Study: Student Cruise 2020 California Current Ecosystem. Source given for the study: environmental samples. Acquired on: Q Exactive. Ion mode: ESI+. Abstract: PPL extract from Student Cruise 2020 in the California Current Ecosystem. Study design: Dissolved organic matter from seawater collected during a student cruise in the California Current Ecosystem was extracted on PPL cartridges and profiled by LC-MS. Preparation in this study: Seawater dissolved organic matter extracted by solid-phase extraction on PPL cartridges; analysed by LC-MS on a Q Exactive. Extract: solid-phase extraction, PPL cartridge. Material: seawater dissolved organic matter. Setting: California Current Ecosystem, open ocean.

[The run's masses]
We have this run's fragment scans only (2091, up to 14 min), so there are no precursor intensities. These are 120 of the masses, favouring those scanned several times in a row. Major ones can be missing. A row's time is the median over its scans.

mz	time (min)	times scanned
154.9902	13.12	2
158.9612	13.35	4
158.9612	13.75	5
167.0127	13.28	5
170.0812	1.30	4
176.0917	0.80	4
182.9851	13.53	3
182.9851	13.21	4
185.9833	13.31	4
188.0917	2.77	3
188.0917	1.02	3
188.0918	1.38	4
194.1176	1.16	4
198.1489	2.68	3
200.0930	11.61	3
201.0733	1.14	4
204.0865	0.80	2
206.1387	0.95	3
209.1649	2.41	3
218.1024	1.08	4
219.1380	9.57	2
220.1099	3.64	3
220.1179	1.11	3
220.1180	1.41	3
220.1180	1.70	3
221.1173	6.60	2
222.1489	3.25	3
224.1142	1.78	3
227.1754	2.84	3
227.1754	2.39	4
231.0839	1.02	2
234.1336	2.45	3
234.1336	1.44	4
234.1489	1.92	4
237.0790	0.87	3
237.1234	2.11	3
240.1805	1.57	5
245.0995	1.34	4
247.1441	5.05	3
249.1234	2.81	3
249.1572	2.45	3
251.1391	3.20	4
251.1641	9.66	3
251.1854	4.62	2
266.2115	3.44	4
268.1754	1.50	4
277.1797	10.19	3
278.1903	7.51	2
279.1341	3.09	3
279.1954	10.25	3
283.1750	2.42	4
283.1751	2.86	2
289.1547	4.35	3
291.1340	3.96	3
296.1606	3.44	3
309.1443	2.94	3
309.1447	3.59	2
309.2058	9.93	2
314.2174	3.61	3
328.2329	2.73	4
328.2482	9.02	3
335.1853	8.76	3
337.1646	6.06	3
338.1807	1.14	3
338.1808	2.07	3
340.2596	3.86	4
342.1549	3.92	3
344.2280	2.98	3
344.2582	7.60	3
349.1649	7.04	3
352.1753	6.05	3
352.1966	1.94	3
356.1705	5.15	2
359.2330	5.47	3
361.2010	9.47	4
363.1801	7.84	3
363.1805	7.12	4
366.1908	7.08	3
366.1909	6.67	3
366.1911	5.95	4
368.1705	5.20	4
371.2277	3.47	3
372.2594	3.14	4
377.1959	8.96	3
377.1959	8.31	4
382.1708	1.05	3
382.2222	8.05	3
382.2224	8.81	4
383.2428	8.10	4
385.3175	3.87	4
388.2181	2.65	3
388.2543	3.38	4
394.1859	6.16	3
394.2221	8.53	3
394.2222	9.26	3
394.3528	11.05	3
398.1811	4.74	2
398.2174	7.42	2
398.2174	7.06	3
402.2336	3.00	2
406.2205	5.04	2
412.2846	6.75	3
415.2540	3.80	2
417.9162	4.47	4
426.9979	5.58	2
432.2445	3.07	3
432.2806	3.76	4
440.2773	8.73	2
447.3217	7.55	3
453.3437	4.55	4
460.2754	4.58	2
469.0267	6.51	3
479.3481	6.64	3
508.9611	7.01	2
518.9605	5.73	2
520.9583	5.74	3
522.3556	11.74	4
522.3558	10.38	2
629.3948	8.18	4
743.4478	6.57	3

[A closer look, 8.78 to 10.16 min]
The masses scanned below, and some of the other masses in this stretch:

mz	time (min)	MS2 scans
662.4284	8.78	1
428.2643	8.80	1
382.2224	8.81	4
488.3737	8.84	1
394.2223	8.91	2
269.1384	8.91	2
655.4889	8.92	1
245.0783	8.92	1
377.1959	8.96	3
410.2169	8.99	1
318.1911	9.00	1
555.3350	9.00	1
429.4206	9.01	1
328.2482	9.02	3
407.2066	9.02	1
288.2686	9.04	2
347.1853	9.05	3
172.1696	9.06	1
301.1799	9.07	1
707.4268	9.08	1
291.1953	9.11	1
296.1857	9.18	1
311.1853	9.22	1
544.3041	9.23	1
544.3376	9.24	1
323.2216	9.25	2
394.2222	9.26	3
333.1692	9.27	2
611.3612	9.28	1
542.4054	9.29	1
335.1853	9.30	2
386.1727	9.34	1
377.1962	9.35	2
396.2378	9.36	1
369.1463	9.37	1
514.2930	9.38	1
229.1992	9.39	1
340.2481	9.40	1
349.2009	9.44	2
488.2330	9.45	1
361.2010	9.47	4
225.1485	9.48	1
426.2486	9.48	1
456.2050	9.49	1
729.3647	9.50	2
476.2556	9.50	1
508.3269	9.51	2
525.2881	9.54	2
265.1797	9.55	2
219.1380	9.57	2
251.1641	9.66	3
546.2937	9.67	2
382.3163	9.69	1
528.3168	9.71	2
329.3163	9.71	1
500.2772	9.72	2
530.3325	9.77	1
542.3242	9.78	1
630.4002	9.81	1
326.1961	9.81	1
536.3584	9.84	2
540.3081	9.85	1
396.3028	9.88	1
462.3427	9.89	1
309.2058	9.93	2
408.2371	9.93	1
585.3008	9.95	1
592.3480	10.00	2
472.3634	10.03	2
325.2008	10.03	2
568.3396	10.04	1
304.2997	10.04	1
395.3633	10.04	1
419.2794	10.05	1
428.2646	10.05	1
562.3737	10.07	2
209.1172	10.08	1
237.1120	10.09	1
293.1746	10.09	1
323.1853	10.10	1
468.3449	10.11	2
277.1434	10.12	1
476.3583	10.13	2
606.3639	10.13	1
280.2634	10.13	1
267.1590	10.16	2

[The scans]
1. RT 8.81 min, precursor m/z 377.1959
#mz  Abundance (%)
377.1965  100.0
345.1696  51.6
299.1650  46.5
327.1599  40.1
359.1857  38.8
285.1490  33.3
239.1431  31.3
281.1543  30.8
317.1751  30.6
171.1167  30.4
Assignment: Ion formula C21H29O6+; adduct and structure open. Estimated probability 1.00. Class: Prenol lipids.
Peaks: m/z 171.1167 C13H15+ | m/z 239.1431 C17H19O+ | m/z 281.1543 C19H21O2+ | m/z 285.1490 C18H21O3+ loss of C3H8O3 | m/z 299.1650 C19H23O3+ loss of C2H6O3 | m/z 317.1751 C19H25O4+ loss of C2H4O2 | m/z 327.1599 C20H23O4+ | m/z 345.1696 C20H25O5+ loss of CH4O | m/z 359.1857 C21H27O5+ loss of H2O | m/z 377.1965 C21H29O6+ precursor

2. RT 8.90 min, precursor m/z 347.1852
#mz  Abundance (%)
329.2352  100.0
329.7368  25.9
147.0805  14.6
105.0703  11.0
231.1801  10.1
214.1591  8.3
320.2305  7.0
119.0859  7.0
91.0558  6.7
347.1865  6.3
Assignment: Ion formula C20H27O5+; adduct and structure open. This scan alone may not settle the call. Some main peaks are unassigned, so the spectrum may be mixed.

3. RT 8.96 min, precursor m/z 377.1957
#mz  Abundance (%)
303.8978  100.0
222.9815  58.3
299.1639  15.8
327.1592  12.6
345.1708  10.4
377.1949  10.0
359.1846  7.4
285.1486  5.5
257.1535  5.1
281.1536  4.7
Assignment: Ion C21H29O6+, likely [M+H]+ of C21H28O6; structure open. Some main peaks are unassigned, so the spectrum may be mixed.

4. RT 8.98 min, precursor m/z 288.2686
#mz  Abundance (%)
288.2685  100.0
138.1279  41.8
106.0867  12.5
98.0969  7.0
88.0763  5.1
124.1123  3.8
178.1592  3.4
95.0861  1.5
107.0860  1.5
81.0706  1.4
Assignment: Tentative composition C20H34N+. Estimated probability 0.78.
Peaks: m/z 98.0969 C6H12N+ | m/z 124.1123 C8H14N+ | m/z 138.1279 C9H16N+ | m/z 178.1592 C12H20N+ | m/z 288.2685 C20H34N+ precursor
Candidates for C20H33N [M+H]+, with the chance of each: CC(C)C1=CC2=CCC3C(C)(CN)CCCC3(C)C2CC1, p=4% | CC1C=C2N(C)CCCC2(C)C2CCC3(C)CCCC3C12, p=4% | C=C(C1CC1)N(CCC)CC1CC1(C)C1CC=C(C)CC1, p=4% | something else, p=88%

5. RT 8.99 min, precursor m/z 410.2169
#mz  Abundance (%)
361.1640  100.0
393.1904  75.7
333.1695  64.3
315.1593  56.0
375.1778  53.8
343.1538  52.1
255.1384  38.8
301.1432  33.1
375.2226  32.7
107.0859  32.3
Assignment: Ion C21H32NO7+, likely [M+NH4]+ of C21H28O7; structure open. Estimated probability 0.97.
Peaks: m/z 107.0859 C8H11+ | m/z 315.1593 C19H23O4+ | m/z 333.1695 C19H25O5+ loss of C2H7NO2 | m/z 343.1538 C20H23O5+

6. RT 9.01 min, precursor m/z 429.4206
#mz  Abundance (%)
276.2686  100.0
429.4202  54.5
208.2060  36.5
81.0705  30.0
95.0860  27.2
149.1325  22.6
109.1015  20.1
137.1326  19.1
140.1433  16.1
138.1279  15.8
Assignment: Tentatively CC(C)=CCNCCCCN(CC=C(C)C)CC1C(C)=CCC2C(C)(C)CCCC12C or a related isomer (C29H52N2, [M+H]+). Estimated probability 0.51.
Peaks: m/z 81.0705 C6H9+ | m/z 95.0860 C7H11+ | m/z 109.1015 C8H13+ | m/z 137.1326 C10H17+ | m/z 138.1279 C9H16N+ | m/z 140.1433 C9H18N+ | m/z 149.1325 C11H17+ | m/z 208.2060 C14H26N+ | m/z 276.2686 C19H34N+ | m/z 429.4202 C29H53N2+ precursor
Candidates for C29H52N2 [M+H]+, with the chance of each: CC(C)=CCNCCCCN(CC=C(C)C)CC1C(C)=CCC2C(C)(C)CCCC12C, p=19% | CC(C)=CCCC(C)=CCCC(C)=CCNCCCCNCC=C(C)CCC=C(C)C (in silico), p=10% | something else, p=71%

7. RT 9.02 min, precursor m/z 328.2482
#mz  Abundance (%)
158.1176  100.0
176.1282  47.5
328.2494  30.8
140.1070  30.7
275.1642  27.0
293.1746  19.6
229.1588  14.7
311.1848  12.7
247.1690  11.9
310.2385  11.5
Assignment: [M+H]+ of C18H33NO4; probably CC(C)CC1NC(=O)CCCCCCCC(C)OC(=O)CC1O or a near isomer. Estimated probability 0.74.
Peaks: m/z 140.1070 C8H14NO+ | m/z 158.1176 C8H16NO2+ | m/z 176.1282 C8H18NO3+ | m/z 229.1588 C16H21O+ | m/z 310.2385 C18H32NO3+ loss of H2O | m/z 328.2494 C18H34NO4+ precursor

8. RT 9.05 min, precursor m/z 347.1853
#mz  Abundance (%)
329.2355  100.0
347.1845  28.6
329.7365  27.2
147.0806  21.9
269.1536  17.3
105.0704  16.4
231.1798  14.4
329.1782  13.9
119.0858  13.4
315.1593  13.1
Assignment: Ion formula C20H27O5+; adduct and structure open.

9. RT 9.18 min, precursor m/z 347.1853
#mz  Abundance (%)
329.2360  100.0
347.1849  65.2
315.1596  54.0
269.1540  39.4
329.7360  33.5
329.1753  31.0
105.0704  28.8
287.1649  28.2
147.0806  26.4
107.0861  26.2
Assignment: Ion formula C20H27O5+; adduct and structure open. Estimated probability 1.00.
Peaks: m/z 105.0704 C8H9+ | m/z 107.0861 C8H11+ | m/z 147.0806 C10H11O+ | m/z 269.1540 C18H21O2+ loss of C2H6O3 | m/z 287.1649 C18H23O3+ loss of C2H4O2 | m/z 315.1596 C19H23O4+ loss of CH4O | m/z 329.1753 C20H25O4+ loss of H2O | m/z 347.1849 C20H27O5+ precursor

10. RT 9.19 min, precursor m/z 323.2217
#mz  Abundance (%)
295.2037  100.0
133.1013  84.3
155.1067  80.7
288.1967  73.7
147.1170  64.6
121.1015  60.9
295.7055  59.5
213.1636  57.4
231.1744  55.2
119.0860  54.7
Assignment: Tentative composition C19H31O4+. Estimated probability 0.62.
Peaks: m/z 119.0860 C9H11+ | m/z 121.1015 C9H13+ | m/z 147.1170 C11H15+ | m/z 155.1067 C9H15O2+ | m/z 213.1636 C16H21+ | m/z 231.1744 C16H23O+ loss of C3H8O3

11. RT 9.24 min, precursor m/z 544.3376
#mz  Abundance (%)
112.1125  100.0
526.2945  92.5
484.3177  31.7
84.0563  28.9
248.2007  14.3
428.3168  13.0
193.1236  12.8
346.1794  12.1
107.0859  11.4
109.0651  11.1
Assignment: Losses from the precursor: C2H4O2 to 484.3177. Fragments with one fitting formula: 112.1125 C7H14N+, 109.0651 C7H9O+, 107.0859 C8H11+.

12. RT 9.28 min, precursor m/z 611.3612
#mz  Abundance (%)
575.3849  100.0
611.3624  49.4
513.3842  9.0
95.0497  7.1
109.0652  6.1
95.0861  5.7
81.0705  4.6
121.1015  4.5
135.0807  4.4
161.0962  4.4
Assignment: Losses from the precursor: HCl to 575.3849. Fragments with one fitting formula: 109.0652 C7H9O+, 95.0861 C7H11+, 95.0497 C6H7O+.

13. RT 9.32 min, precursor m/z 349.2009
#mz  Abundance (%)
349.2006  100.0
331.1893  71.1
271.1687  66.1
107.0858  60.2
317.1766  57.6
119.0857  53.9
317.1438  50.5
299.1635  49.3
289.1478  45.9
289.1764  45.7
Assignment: Ion C20H29O5+, likely [M+H]+ of C20H28O5; structure open. This scan alone may not settle the call. Estimated probability 0.84.
Peaks: m/z 107.0858 C8H11+ | m/z 119.0857 C9H11+ | m/z 317.1766 C19H25O4+ loss of CH4O | m/z 349.2006 C20H29O5+ precursor

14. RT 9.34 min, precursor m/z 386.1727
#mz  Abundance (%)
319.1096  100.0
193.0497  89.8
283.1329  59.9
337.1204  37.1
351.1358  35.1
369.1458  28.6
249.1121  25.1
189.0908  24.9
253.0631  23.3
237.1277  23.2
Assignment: Probably not a sample metabolite as such: calcium adduct ion, CaC16H30N2O6+. Estimated probability 0.61.

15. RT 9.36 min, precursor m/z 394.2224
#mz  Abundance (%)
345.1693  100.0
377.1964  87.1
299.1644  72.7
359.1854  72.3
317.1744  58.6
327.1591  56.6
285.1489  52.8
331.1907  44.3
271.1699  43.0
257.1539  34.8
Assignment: Ion formula C21H32NO6+; adduct and structure open. Estimated probability 1.00.
Peaks: m/z 257.1539 C17H21O2+ | m/z 271.1699 C18H23O2+ | m/z 285.1489 C18H21O3+ | m/z 299.1644 C19H23O3+ | m/z 327.1591 C20H23O4+ | m/z 331.1907 C20H27O4+ loss of CH5NO2 | m/z 359.1854 C21H27O5+ loss of H2O + NH3 | m/z 377.1964 C21H29O6+ loss of NH3

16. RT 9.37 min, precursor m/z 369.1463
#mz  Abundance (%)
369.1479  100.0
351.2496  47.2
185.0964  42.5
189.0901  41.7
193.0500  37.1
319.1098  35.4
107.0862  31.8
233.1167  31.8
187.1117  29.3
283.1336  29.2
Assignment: Tentative composition C20H26KO4+. Estimated probability 0.56.
Peaks: m/z 107.0862 C8H11+ | m/z 185.0964 C13H13O+ | m/z 187.1117 C13H15O+ | m/z 193.0500 C10H9O4+ | m/z 283.1336 C18H19O3+ | m/z 319.1098 C19H20KO2+ | m/z 369.1479 C20H26KO4+ precursor

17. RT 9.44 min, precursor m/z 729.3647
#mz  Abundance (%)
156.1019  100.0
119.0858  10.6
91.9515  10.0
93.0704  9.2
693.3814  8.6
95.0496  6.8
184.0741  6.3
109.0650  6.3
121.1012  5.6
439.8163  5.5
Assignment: Fragments with one fitting formula: 121.1012 C9H13+, 119.0858 C9H11+, 109.0650 C7H9O+, 95.0496 C6H7O+, 93.0704 C7H9+.

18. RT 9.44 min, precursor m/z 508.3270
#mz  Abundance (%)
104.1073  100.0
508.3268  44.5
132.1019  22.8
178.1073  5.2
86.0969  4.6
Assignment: [M+H]+ of C28H45NO7; probably CCC=CCC=CCC=CCC=CCC=CCC(=O)OCC(O)COC(OCC[N+](C)(C)C)C(=O)[O-] or a near isomer. Estimated probability 0.71.
Peaks: m/z 86.0969 C5H12N+ | m/z 104.1073 C5H14NO+ | m/z 132.1019 C6H14NO2+ | m/z 178.1073 C7H16NO4+ | m/z 508.3268 C28H46NO7+ precursor

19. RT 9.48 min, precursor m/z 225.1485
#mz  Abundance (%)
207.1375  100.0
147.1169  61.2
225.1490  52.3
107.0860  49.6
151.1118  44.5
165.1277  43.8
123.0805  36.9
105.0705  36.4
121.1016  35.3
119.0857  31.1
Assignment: Ion C13H21O3+, likely [M+H]+ of C13H20O3; structure open. Estimated probability 0.92.
Peaks: m/z 105.0705 C8H9+ | m/z 107.0860 C8H11+ | m/z 119.0857 C9H11+ | m/z 121.1016 C9H13+ | m/z 123.0805 C8H11O+ | m/z 147.1169 C11H15+ loss of C2H6O3 | m/z 151.1118 C10H15O+ loss of C3H6O2 | m/z 165.1277 C11H17O+ loss of C2H4O2 | m/z 225.1490 C13H21O3+ precursor

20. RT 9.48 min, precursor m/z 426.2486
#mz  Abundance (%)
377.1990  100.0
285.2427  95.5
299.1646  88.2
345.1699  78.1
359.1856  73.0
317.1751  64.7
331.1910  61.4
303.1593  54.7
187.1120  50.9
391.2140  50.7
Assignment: Ion C22H36NO7+, likely [M+NH4]+ of C22H32O7; structure open. Estimated probability 0.98.
Peaks: m/z 187.1120 C13H15O+ | m/z 285.2427 C17H33O3+ | m/z 299.1646 C19H23O3+ | m/z 317.1751 C19H25O4+ | m/z 331.1910 C20H27O4+ | m/z 345.1699 C20H25O5+ | m/z 359.1856 C21H27O5+ | m/z 391.2140 C22H31O6+ loss of H2O + NH3

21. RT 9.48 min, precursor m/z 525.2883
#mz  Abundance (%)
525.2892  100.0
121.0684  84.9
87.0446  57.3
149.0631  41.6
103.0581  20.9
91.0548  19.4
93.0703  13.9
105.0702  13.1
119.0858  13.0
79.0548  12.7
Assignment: Ranked ion formulas (unconfirmed): C28H45O7S+ 0.83. If right, neutral C28H44O7S, [M+H]+. Assuming C28H45O7S+: peaks explained: 149.0631 C6H13O2S+, 121.0684 C5H13OS+, 119.0858 C9H11+, 105.0702 C8H9+, 103.0581 C5H11S+, 93.0703 C7H9+, 91.0548 C7H7+, 87.0446 C4H7O2+, 79.0548 C6H7+.

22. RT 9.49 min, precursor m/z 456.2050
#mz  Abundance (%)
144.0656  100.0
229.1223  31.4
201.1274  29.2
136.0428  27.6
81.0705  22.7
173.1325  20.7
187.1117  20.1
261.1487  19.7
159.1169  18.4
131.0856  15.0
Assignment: Ranked ion formulas (unconfirmed): C22H34NO7S+ 0.81. Assuming C22H34NO7S+: fragments: 261.1487 C16H21O3+, 229.1223 C15H17O2+, 201.1274 C14H17O+, 187.1117 C13H15O+, 173.1325 C13H17+, 159.1169 C12H15+, 144.0656 C6H10NO3+, 136.0428 C4H10NO2S+, 131.0856 C10H11+, 81.0705 C6H9+.

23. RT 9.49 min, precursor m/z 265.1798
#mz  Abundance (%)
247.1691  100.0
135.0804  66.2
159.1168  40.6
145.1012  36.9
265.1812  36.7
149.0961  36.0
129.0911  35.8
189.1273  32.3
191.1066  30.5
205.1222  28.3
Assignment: Ion formula C16H25O3+; adduct and structure open. Estimated probability 1.00.
Peaks: m/z 129.0911 C7H13O2+ | m/z 135.0804 C9H11O+ | m/z 145.1012 C11H13+ | m/z 149.0961 C10H13O+ | m/z 159.1168 C12H15+ | m/z 189.1273 C13H17O+ loss of C3H8O2 | m/z 191.1066 C12H15O2+ loss of C4H10O | m/z 205.1222 C13H17O2+ loss of C3H8O | m/z 265.1812 C16H25O3+ precursor

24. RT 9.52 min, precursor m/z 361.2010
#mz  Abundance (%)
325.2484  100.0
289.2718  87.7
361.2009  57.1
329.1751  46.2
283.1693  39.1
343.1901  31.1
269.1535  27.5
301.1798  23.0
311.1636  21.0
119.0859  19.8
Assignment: Ion formula C21H29O5+; adduct and structure open. Estimated probability 0.99.
Peaks: m/z 119.0859 C9H11+ | m/z 269.1535 C18H21O2+ loss of C3H8O3 | m/z 283.1693 C19H23O2+ loss of C2H6O3 | m/z 301.1798 C19H25O3+ loss of C2H4O2 | m/z 329.1751 C20H25O4+ loss of CH4O | m/z 361.2009 C21H29O5+ precursor

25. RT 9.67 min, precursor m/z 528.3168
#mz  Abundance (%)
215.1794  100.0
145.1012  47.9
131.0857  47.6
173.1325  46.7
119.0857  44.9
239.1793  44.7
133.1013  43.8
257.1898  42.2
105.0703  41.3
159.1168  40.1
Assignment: Tentative composition C27H46NO9+. Estimated probability 0.60.
Peaks: m/z 105.0703 C8H9+ | m/z 119.0857 C9H11+ | m/z 131.0857 C10H11+ | m/z 145.1012 C11H13+ | m/z 159.1168 C12H15+ | m/z 173.1325 C13H17+ | m/z 215.1794 C16H23+ | m/z 239.1793 C18H23+

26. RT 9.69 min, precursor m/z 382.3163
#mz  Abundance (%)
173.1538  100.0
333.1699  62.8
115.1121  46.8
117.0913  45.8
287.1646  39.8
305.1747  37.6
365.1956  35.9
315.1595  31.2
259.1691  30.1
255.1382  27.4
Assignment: Fragments with one fitting formula: 117.0913 C6H13O2+, 115.1121 C7H15O+.

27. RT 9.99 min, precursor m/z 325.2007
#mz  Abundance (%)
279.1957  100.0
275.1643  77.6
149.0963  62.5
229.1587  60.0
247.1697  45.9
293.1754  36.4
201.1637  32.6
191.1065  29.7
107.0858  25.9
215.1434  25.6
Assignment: Ion formula C18H29O5+; adduct and structure open. Estimated probability 1.00.
Peaks: m/z 107.0858 C8H11+ | m/z 149.0963 C10H13O+ | m/z 191.1065 C12H15O2+ | m/z 201.1637 C15H21+ | m/z 215.1434 C15H19O+ | m/z 229.1587 C16H21O+ | m/z 247.1697 C16H23O2+ loss of C2H6O3 | m/z 275.1643 C17H23O3+ | m/z 279.1957 C17H27O3+ loss of CH2O2 | m/z 293.1754 C17H25O4+ loss of CH4O

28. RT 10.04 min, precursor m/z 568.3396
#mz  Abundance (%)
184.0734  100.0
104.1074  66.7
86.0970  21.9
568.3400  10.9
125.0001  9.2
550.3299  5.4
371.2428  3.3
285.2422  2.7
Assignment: Fragments are those of a lysophosphatidylcholine. Mass fits LPC 22:6, C30H50NO7P, as [M+H]+. The chain is known only by its carbons and double bonds.
Peaks: m/z 86.0970 C5H12N+ | m/z 104.1074 C5H14NO+ | m/z 125.0001 C2H6O4P+ | m/z 184.0734 C5H15NO4P+ | m/z 550.3299 C30H49NO6P+ loss of H2O | m/z 568.3400 C30H51NO7P+ precursor

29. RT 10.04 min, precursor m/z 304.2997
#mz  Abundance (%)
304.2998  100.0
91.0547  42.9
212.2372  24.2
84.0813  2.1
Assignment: Benzododecinium, CCCCCCCCCCCC[N+](C)(C)Cc1ccccc1 or a close isomer (C21H38N, [M]+). Estimated probability 0.97. Class: Benzene and substituted derivatives.
Peaks: m/z 84.0813 C5H10N+ | m/z 91.0547 C7H7+ | m/z 212.2372 C14H30N+ loss of C7H8 | m/z 304.2998 C21H38N+ precursor

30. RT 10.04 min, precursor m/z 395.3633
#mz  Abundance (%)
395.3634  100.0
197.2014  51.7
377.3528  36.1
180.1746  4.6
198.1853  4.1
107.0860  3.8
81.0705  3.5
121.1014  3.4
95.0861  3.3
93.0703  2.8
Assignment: Tentative composition C24H47N2O2+. Estimated probability 0.78.
Peaks: m/z 81.0705 C6H9+ | m/z 93.0703 C7H9+ | m/z 95.0861 C7H11+ | m/z 107.0860 C8H11+ | m/z 121.1014 C9H13+ | m/z 180.1746 C12H22N+ | m/z 197.2014 C12H25N2+ | m/z 198.1853 C12H24NO+ | m/z 377.3528 C24H45N2O+ loss of H2O | m/z 395.3634 C24H47N2O2+ precursor

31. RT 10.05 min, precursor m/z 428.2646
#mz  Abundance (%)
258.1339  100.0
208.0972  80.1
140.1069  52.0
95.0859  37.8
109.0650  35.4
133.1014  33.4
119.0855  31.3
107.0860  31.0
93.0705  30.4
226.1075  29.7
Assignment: Ion formula C22H38NO7+; adduct and structure open. Estimated probability 1.00.
Peaks: m/z 93.0705 C7H9+ | m/z 95.0859 C7H11+ | m/z 107.0860 C8H11+ | m/z 109.0650 C7H9O+ | m/z 119.0855 C9H11+ | m/z 208.0972 C11H14NO3+ | m/z 226.1075 C11H16NO4+ | m/z 258.1339 C12H20NO5+

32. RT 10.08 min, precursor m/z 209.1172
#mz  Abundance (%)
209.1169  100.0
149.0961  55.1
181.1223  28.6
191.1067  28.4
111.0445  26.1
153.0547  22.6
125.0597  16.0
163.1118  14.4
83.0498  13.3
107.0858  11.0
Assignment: Ion formula C12H17O3+; adduct and structure open. Estimated probability 1.00.
Peaks: m/z 83.0498 C5H7O+ | m/z 107.0858 C8H11+ | m/z 111.0445 C6H7O2+ loss of C6H10O | m/z 125.0597 C7H9O2+ loss of C5H8O | m/z 149.0961 C10H13O+ loss of C2H4O2 | m/z 153.0547 C8H9O3+ loss of C4H8 | m/z 163.1118 C11H15O+ loss of CH2O2 | m/z 181.1223 C11H17O2+ loss of CO | m/z 191.1067 C12H15O2+ loss of H2O | m/z 209.1169 C12H17O3+ precursor

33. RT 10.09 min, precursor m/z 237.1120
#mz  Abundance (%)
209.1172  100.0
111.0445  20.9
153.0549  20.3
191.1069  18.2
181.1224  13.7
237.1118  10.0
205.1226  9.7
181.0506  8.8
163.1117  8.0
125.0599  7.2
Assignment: Ion formula C13H17O4+; adduct and structure open. Estimated probability 0.99.
Peaks: m/z 111.0445 C6H7O2+ | m/z 125.0599 C7H9O2+ | m/z 153.0549 C8H9O3+ loss of C5H8O | m/z 163.1117 C11H15O+ loss of C2H2O3 | m/z 181.0506 C9H9O4+ loss of C4H8 | m/z 181.1224 C11H17O2+ loss of C2O2 | m/z 191.1069 C12H15O2+ loss of CH2O2 | m/z 209.1172 C12H17O3+ loss of CO | m/z 237.1118 C13H17O4+ precursor

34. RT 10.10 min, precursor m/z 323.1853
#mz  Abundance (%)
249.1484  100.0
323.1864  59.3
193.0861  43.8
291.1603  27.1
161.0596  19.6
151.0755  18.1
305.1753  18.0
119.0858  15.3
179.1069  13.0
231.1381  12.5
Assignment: Ion C18H27O5+, likely [M+H]+ of C18H26O5; structure open. Estimated probability 0.84.
Peaks: m/z 119.0858 C9H11+ | m/z 151.0755 C9H11O2+ | m/z 161.0596 C10H9O2+ | m/z 179.1069 C11H15O2+ | m/z 193.0861 C11H13O3+ | m/z 231.1381 C15H19O2+ loss of C3H8O3 | m/z 249.1484 C15H21O3+ loss of C3H6O2 | m/z 291.1603 C17H23O4+ loss of CH4O | m/z 305.1753 C18H25O4+ loss of H2O | m/z 323.1864 C18H27O5+ precursor

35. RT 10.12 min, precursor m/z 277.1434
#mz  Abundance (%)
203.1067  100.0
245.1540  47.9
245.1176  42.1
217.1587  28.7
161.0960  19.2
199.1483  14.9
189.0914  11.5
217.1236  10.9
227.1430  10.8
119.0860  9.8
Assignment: Ion formula C16H21O4+; adduct and structure open. Estimated probability 1.00.
Peaks: m/z 119.0860 C9H11+ | m/z 161.0960 C11H13O+ | m/z 189.0914 C12H13O2+ loss of C4H8O2 | m/z 199.1483 C15H19+ loss of CH2O4 | m/z 203.1067 C13H15O2+ loss of C3H6O2 | m/z 217.1236 C14H17O2+ loss of C2H4O2 | m/z 245.1176 C15H17O3+ loss of CH4O

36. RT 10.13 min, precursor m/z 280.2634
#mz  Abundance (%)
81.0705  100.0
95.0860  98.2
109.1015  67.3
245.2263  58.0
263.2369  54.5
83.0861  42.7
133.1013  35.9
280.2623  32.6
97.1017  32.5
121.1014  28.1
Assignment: Ion formula C18H34NO+; adduct and structure open. Estimated probability 0.99. Class: Fatty Acyls.
Peaks: m/z 81.0705 C6H9+ | m/z 83.0861 C6H11+ | m/z 95.0860 C7H11+ | m/z 97.1017 C7H13+ | m/z 109.1015 C8H13+ | m/z 121.1014 C9H13+ | m/z 245.2263 C18H29+ loss of H2O + NH3 | m/z 263.2369 C18H31O+ loss of NH3 | m/z 280.2623 C18H34NO+ precursor

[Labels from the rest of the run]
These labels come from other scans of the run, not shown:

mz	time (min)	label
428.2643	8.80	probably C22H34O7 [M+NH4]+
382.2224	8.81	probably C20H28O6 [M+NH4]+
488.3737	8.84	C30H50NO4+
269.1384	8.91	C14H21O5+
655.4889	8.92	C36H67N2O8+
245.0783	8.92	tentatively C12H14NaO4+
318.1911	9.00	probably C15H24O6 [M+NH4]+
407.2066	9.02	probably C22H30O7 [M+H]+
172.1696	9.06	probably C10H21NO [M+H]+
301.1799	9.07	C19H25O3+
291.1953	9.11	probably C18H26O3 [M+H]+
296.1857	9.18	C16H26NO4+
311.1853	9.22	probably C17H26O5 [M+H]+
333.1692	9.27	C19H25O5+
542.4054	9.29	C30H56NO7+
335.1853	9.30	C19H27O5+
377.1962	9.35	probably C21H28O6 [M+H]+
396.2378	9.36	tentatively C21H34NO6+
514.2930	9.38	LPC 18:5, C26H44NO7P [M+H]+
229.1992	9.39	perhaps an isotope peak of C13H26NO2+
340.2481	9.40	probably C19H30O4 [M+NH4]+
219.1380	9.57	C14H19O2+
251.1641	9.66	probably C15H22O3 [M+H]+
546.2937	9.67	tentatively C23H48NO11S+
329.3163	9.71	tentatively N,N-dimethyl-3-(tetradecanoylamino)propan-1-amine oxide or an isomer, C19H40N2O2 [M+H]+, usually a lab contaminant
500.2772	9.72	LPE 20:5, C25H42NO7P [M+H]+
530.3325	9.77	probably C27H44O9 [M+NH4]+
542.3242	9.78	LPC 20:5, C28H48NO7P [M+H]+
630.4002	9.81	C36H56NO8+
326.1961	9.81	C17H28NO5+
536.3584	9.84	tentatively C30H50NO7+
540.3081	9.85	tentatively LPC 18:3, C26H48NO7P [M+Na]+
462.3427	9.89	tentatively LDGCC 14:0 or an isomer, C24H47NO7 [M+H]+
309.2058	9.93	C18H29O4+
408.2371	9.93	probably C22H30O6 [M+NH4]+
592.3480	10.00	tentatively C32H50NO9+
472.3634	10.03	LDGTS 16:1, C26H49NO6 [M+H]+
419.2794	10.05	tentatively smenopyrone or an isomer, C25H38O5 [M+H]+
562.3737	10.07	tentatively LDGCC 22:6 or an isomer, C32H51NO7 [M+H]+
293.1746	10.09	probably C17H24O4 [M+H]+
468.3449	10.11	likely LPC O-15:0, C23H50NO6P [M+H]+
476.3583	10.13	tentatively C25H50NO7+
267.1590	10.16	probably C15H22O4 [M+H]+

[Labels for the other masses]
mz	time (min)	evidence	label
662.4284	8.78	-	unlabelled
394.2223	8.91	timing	probably [M+NH4]+ of the molecule that gives 377.1959 (C21H28O6)
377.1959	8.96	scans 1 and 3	probably C21H28O6 [M+H]+ (the spectrum may be mixed)
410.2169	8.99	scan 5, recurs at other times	probably C21H28O7 [M+NH4]+ (perhaps background, or a peak's tail)
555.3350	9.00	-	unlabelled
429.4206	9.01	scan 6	tentatively CC(C)=CCNCCCCN(CC=C(C)C)CC1C(C)=CCC2C(C)(C)CCCC12C or an isomer, C29H52N2 [M+H]+
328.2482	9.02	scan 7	likely CC(C)CC1NC(=O)CCCCCCCC(C)OC(=O)CC1O or an isomer, C18H33NO4 [M+H]+
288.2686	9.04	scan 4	tentatively C20H34N+
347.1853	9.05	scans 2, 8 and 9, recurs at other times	probably C20H27O5+ (the spectrum may be mixed) (perhaps background, or a peak's tail)
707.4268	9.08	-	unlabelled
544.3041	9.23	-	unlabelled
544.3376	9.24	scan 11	unlabelled
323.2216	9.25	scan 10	tentatively C19H31O4+
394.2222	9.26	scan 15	C21H32NO6+
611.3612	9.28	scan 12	unlabelled
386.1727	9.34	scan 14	probably a calcium adduct ion
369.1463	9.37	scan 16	tentatively C20H26KO4+
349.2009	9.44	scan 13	probably C20H28O5 [M+H]+
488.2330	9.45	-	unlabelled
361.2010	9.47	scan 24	C21H29O5+
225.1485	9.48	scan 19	probably C13H20O3 [M+H]+
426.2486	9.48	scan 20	probably C22H32O7 [M+NH4]+
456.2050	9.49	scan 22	unlabelled
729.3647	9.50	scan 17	unlabelled
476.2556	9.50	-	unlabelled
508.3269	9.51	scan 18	likely CCC=CCC=CCC=CCC=CCC=CCC(=O)OCC(O)COC(OCC[N+](C)(C)C)C(=O)[O-] or an isomer, C28H45NO7 [M+H]+
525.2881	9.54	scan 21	unlabelled
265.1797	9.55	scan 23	C16H25O3+
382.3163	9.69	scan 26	unlabelled
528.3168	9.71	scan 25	tentatively C27H46NO9+
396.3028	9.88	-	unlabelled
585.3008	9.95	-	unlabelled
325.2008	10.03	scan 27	C18H29O5+
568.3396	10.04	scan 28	LPC 22:6, C30H50NO7P [M+H]+
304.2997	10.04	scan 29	Benzododecinium or an isomer, C21H38N [M]+, usually a lab contaminant
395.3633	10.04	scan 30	tentatively C24H47N2O2+
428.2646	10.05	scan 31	C22H38NO7+
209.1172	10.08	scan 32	C12H17O3+
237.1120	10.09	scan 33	C13H17O4+
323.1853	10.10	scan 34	probably C18H26O5 [M+H]+
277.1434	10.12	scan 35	C16H21O4+
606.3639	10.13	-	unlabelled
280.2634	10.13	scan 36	C18H34NO+

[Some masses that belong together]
- At 8.96 min, 2 masses probably come from one molecule, C21H28O6: 377.1959 [M+H]+ and 394.2223 [M+NH4]+.